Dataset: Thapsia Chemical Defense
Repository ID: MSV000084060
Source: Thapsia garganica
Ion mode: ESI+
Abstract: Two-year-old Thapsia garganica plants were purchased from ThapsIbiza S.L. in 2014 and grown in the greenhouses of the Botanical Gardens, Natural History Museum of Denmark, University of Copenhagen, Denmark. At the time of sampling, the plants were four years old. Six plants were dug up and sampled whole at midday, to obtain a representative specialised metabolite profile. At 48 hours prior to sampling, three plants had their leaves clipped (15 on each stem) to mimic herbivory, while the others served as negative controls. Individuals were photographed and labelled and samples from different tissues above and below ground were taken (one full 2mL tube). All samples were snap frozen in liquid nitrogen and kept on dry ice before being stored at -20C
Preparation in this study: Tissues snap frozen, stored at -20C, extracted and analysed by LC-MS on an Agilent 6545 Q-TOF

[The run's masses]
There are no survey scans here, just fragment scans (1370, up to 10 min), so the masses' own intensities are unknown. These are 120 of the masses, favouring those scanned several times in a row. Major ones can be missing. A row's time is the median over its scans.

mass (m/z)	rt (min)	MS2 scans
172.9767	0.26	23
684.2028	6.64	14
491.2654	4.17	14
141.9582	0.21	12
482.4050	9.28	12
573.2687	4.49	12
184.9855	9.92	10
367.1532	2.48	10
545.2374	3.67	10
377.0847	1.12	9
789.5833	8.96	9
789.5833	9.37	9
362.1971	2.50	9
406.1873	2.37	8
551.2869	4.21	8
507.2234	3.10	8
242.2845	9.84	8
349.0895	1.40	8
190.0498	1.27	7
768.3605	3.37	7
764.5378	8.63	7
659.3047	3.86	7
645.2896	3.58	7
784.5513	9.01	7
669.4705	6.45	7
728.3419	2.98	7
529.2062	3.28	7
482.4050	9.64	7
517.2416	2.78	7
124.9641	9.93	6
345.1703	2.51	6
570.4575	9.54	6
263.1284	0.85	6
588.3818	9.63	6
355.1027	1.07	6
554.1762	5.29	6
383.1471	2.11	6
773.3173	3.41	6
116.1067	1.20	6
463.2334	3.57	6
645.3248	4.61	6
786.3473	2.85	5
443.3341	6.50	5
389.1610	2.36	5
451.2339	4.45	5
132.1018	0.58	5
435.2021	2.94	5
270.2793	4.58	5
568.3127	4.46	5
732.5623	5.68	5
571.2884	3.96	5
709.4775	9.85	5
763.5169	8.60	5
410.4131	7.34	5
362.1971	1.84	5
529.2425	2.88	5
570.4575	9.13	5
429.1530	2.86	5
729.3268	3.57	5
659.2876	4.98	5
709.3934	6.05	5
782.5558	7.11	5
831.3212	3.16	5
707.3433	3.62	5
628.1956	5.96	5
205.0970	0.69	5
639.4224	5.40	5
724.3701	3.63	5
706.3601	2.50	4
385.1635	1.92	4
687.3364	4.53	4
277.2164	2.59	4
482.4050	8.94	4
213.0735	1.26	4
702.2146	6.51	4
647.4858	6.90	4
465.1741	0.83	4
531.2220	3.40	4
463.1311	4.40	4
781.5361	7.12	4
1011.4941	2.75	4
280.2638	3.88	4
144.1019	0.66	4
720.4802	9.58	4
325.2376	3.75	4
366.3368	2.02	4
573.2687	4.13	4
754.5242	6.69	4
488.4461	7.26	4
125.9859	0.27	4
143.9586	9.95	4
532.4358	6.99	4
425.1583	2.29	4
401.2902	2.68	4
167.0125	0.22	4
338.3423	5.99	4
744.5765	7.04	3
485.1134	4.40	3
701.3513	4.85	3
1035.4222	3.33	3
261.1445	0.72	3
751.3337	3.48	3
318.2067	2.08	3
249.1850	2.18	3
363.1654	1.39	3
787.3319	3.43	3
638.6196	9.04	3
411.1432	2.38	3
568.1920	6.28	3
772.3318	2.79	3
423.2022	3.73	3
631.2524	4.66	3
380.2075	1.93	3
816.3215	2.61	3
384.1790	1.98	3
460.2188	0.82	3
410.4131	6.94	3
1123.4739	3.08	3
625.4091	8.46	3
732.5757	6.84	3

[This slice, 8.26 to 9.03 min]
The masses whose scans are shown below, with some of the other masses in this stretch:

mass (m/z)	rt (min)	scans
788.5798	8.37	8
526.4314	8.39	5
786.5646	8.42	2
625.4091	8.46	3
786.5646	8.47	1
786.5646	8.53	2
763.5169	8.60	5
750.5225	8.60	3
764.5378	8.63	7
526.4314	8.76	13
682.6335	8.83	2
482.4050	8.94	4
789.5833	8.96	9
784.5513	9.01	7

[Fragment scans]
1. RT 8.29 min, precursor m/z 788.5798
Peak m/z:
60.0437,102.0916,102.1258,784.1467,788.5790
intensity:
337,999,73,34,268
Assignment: Fragments with one fitting formula: 102.0916 C5H12NO+, 60.0437 C2H6NO+. No formula scored well. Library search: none.

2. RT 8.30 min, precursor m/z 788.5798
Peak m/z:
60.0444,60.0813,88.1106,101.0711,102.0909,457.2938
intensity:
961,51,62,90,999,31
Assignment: Fragments with one fitting formula: 101.0711 C4H9N2O+, 60.0813 C3H10N+, 60.0444 C2H6NO+. No formula scored well. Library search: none.

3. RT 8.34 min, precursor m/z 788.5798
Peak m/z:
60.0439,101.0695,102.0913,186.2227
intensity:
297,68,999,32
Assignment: Fragments with one fitting formula: 101.0695 C4H9N2O+, 60.0439 C2H6NO+. No formula scored well. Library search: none.

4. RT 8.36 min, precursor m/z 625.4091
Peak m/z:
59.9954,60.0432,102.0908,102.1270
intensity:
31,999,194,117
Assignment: Fragments with one fitting formula: 102.1270 C6H16N+, 60.0432 C2H6NO+. No formula scored well. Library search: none.

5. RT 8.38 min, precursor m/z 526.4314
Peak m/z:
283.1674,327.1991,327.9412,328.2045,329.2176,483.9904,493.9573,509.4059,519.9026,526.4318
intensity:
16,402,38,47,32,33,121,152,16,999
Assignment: Likely formula C27H56O8 ([M+NH4]+, ion C27H60NO8+). Class: Organooxygen compounds. A better scan would help confirm this.
Annotated peaks: m/z 526.4318 C27H60NO8+ (precursor) | m/z 509.4059 C27H57O8+ loss of NH3 | m/z 327.1991 C14H31O8+ loss of C13H29N

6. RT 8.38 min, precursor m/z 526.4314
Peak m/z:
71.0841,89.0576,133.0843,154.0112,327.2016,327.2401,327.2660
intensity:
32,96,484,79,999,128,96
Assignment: Likely formula C27H56O8 ([M+NH4]+, ion C27H60NO8+). A better scan would help confirm this.
Annotated peaks: m/z 327.2016 C14H31O8+ loss of C13H29N
Structure candidates for C27H56O8 [M+NH4]+, most likely first: CCCCCCCCCCCCCOCCOCCOCCOCCOCCOCCOCCO: 0.10 | CCCCCCCCCCCC(C)OCCOCCOCCOCCOCCOCCOCCO (in silico): 0.09 | CC(C)CCCCCCCCCCOCCOCCOCCOCCOCCOCCOCCO: 0.04 | CCCCC(CCCC)(CCCC)OCCOCCOCCOCCOCCOCCOCCO: 0.04 | other: 0.73

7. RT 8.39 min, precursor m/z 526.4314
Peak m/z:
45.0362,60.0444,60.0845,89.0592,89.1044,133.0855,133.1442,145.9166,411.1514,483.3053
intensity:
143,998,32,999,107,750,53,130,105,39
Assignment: Best ion formula, uncertain: C27H60NO8+. A better scan would help confirm this.

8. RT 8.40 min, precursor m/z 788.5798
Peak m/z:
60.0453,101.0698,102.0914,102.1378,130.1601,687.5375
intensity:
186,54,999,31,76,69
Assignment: Fragments with one fitting formula: 101.0698 C4H9N2O+, 60.0453 C2H6NO+. No formula scored well. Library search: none.

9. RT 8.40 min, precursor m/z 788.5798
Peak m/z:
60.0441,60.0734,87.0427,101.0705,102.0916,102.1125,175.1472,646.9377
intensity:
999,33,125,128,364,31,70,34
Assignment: Fragments with one fitting formula: 102.0916 C5H12NO+, 101.0705 C4H9N2O+, 87.0427 C4H7O2+, 60.0441 C2H6NO+. No formula scored well. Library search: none.

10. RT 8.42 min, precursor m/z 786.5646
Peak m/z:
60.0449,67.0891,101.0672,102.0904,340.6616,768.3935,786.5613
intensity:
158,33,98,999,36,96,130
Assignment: Best ion formula, uncertain: C43H81NO9P+. A better scan would help confirm this.

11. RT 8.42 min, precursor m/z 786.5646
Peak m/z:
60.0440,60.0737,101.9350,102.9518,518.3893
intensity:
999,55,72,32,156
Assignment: Best ion formula, uncertain: C43H81NO9P+. A better scan would help confirm this.
Annotated peaks: m/z 518.3893 C32H55O3P+•

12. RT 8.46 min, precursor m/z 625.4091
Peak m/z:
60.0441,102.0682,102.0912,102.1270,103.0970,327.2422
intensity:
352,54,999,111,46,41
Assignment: Fragments with one fitting formula: 102.1270 C6H16N+, 60.0441 C2H6NO+. No formula scored well. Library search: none.

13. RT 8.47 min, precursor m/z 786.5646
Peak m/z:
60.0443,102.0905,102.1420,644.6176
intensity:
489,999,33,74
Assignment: Best ion formula, uncertain: C43H81NO9P+. A better scan would help confirm this.

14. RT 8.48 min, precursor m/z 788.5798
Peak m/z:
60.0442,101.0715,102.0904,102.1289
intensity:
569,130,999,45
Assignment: Fragments with one fitting formula: 101.0715 C4H9N2O+, 60.0442 C2H6NO+. No formula scored well. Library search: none.

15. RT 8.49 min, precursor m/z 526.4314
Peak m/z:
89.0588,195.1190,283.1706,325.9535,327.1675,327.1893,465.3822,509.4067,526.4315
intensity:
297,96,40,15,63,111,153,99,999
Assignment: Composition C27H60NO8+; not identified further. A better scan would help confirm this.

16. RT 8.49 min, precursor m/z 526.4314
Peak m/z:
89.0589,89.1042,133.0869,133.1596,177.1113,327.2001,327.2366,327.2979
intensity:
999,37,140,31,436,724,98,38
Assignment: Likely formula C27H56O8 ([M+NH4]+, ion C27H60NO8+).
Annotated peaks: m/z 327.2001 C14H31O8+ loss of C13H29N
Structure candidates for C27H56O8 [M+NH4]+, most likely first: CCCCCCCCCCCCCOCCOCCOCCOCCOCCOCCOCCO: 0.19 | CCCCCCCCCCCC(C)OCCOCCOCCOCCOCCOCCOCCO (in silico): 0.10 | other: 0.71

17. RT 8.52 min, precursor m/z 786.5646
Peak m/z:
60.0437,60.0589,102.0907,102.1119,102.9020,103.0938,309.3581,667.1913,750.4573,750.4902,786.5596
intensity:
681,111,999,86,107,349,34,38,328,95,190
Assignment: Best ion formula, uncertain: C43H81NO9P+. A better scan would help confirm this.

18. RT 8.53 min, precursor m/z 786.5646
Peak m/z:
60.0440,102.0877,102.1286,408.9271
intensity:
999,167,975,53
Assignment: Best ion formula, uncertain: C43H81NO9P+. A better scan would help confirm this.

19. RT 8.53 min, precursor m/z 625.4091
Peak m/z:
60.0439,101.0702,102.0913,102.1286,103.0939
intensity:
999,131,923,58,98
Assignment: Fragments with one fitting formula: 102.1286 C6H16N+, 101.0702 C4H9N2O+, 60.0439 C2H6NO+. No formula scored well. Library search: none.

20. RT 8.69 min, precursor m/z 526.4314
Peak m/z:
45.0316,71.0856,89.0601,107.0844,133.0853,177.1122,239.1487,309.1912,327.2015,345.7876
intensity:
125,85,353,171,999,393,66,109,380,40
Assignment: Likely formula C27H56O8 ([M+NH4]+, ion C27H60NO8+). Class: Organooxygen compounds.
Annotated peaks: m/z 327.2015 C14H31O8+ loss of C13H29N | m/z 239.1487 C10H23O6+ | m/z 107.0844 C8H11+ | m/z 71.0856 C5H11+
Structure candidates for C27H56O8 [M+NH4]+, most likely first: CCCCCCCCCCCCCOCCOCCOCCOCCOCCOCCOCCO: 0.19 | CCCCCCCCCCCC(C)OCCOCCOCCOCCOCCOCCOCCO (in silico): 0.10 | other: 0.71

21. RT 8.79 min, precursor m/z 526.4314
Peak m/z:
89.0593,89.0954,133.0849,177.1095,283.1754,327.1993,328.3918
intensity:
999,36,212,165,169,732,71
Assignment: Likely formula C27H56O8 ([M+NH4]+, ion C27H60NO8+). Class: Organooxygen compounds.
Annotated peaks: m/z 327.1993 C14H31O8+ loss of C13H29N | m/z 283.1754 C12H27O7+
Structure candidates for C27H56O8 [M+NH4]+, most likely first: CCCCCCCCCCCCCOCCOCCOCCOCCOCCOCCOCCO: 0.19 | CCCCCCCCCCCC(C)OCCOCCOCCOCCOCCOCCOCCO (in silico): 0.10 | other: 0.71

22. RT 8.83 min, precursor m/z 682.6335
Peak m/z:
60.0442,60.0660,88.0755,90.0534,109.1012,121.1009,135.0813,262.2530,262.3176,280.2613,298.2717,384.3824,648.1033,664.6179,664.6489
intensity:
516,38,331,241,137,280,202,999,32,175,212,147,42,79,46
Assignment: Likely formula C42H83NO5 ([M+H]+, ion C42H84NO5+).
Annotated peaks: m/z 664.6179 C42H82NO4+ loss of H2O | m/z 384.3824 C24H50NO2+ | m/z 298.2717 C18H36NO2+ | m/z 280.2613 C18H34NO+ | m/z 262.2530 C18H32N+ | m/z 135.0813 C9H11O+ | m/z 121.1009 C9H13+ | m/z 109.1012 C8H13+ | m/z 88.0755 C4H10NO+ | m/z 60.0442 C2H6NO+

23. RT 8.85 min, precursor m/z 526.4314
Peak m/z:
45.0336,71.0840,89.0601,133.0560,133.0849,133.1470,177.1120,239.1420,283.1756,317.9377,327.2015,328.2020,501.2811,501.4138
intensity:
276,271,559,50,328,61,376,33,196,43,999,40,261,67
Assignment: Likely formula C27H56O8 ([M+NH4]+, ion C27H60NO8+).
Annotated peaks: m/z 327.2015 C14H31O8+ loss of C13H29N | m/z 283.1756 C12H27O7+ | m/z 45.0336 C2H5O+
Structure candidates for C27H56O8 [M+NH4]+, most likely first: CCCCCCCCCCCC(C)OCCOCCOCCOCCOCCOCCOCCO (in silico): 0.07 | CCCCCCCCCCCCCOCCOCCOCCOCCOCCOCCOCCO: 0.07 | other: 0.86

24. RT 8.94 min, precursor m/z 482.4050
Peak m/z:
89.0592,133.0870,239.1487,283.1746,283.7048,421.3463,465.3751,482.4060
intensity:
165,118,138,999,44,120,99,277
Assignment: Likely formula C25H52O7 ([M+NH4]+, ion C25H56NO7+). Class: Organooxygen compounds.
Annotated peaks: m/z 482.4060 C25H56NO7+ (precursor) | m/z 465.3751 C25H53O7+ loss of NH3 | m/z 283.1746 C12H27O7+ loss of C13H29N | m/z 239.1487 C10H23O6+
Structure candidates for C25H52O7 [M+NH4]+, most likely first: CCCCCCCCCCCCCOCCOCCOCCOCCOCCOCCO: 0.22 | CCCCCCCCCCCC(C)OCCOCCOCCOCCOCCOCCO (in silico): 0.10 | other: 0.68

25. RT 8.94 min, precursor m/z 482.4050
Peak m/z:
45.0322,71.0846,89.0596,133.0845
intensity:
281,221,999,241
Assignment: Likely formula C25H52O7 ([M+NH4]+, ion C25H56NO7+). Class: Organooxygen compounds.
Annotated peaks: m/z 71.0846 C5H11+ | m/z 45.0322 C2H5O+
Structure candidates for C25H52O7 [M+NH4]+, most likely first: CCCCCCCCCCCCCOCCOCCOCCOCCOCCOCCO: 0.51 | CC(C)CCCCCCCCCCOCCOCCOCCOCCOCCOCCO: 0.04 | other: 0.45

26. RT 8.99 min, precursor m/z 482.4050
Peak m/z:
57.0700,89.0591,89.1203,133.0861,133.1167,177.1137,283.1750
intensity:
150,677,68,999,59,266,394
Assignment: Composition C25H56NO7+; not identified further. Class: Organooxygen compounds.
Annotated peaks: m/z 283.1750 C12H27O7+ loss of C13H29N | m/z 57.0700 C4H9+

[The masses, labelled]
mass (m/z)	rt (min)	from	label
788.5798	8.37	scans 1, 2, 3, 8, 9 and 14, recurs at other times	unlabelled (perhaps background, or a peak's tail)
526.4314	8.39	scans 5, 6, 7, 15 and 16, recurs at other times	probably C27H56O8 [M+NH4]+ (perhaps background, or a peak's tail)
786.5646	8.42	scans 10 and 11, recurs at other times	tentatively C43H81NO9P+ (perhaps background, or a peak's tail)
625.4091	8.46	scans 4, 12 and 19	unlabelled
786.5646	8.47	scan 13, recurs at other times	tentatively C43H81NO9P+ (perhaps background, or a peak's tail)
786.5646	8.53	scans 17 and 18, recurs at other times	tentatively C43H81NO9P+ (perhaps background, or a peak's tail)
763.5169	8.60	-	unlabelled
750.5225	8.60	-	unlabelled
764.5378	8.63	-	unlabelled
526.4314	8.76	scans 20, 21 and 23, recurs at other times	probably C27H56O8 [M+NH4]+ (perhaps background, or a peak's tail)
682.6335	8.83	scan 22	probably C42H83NO5 [M+H]+
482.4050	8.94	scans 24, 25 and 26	probably C25H52O7 [M+NH4]+
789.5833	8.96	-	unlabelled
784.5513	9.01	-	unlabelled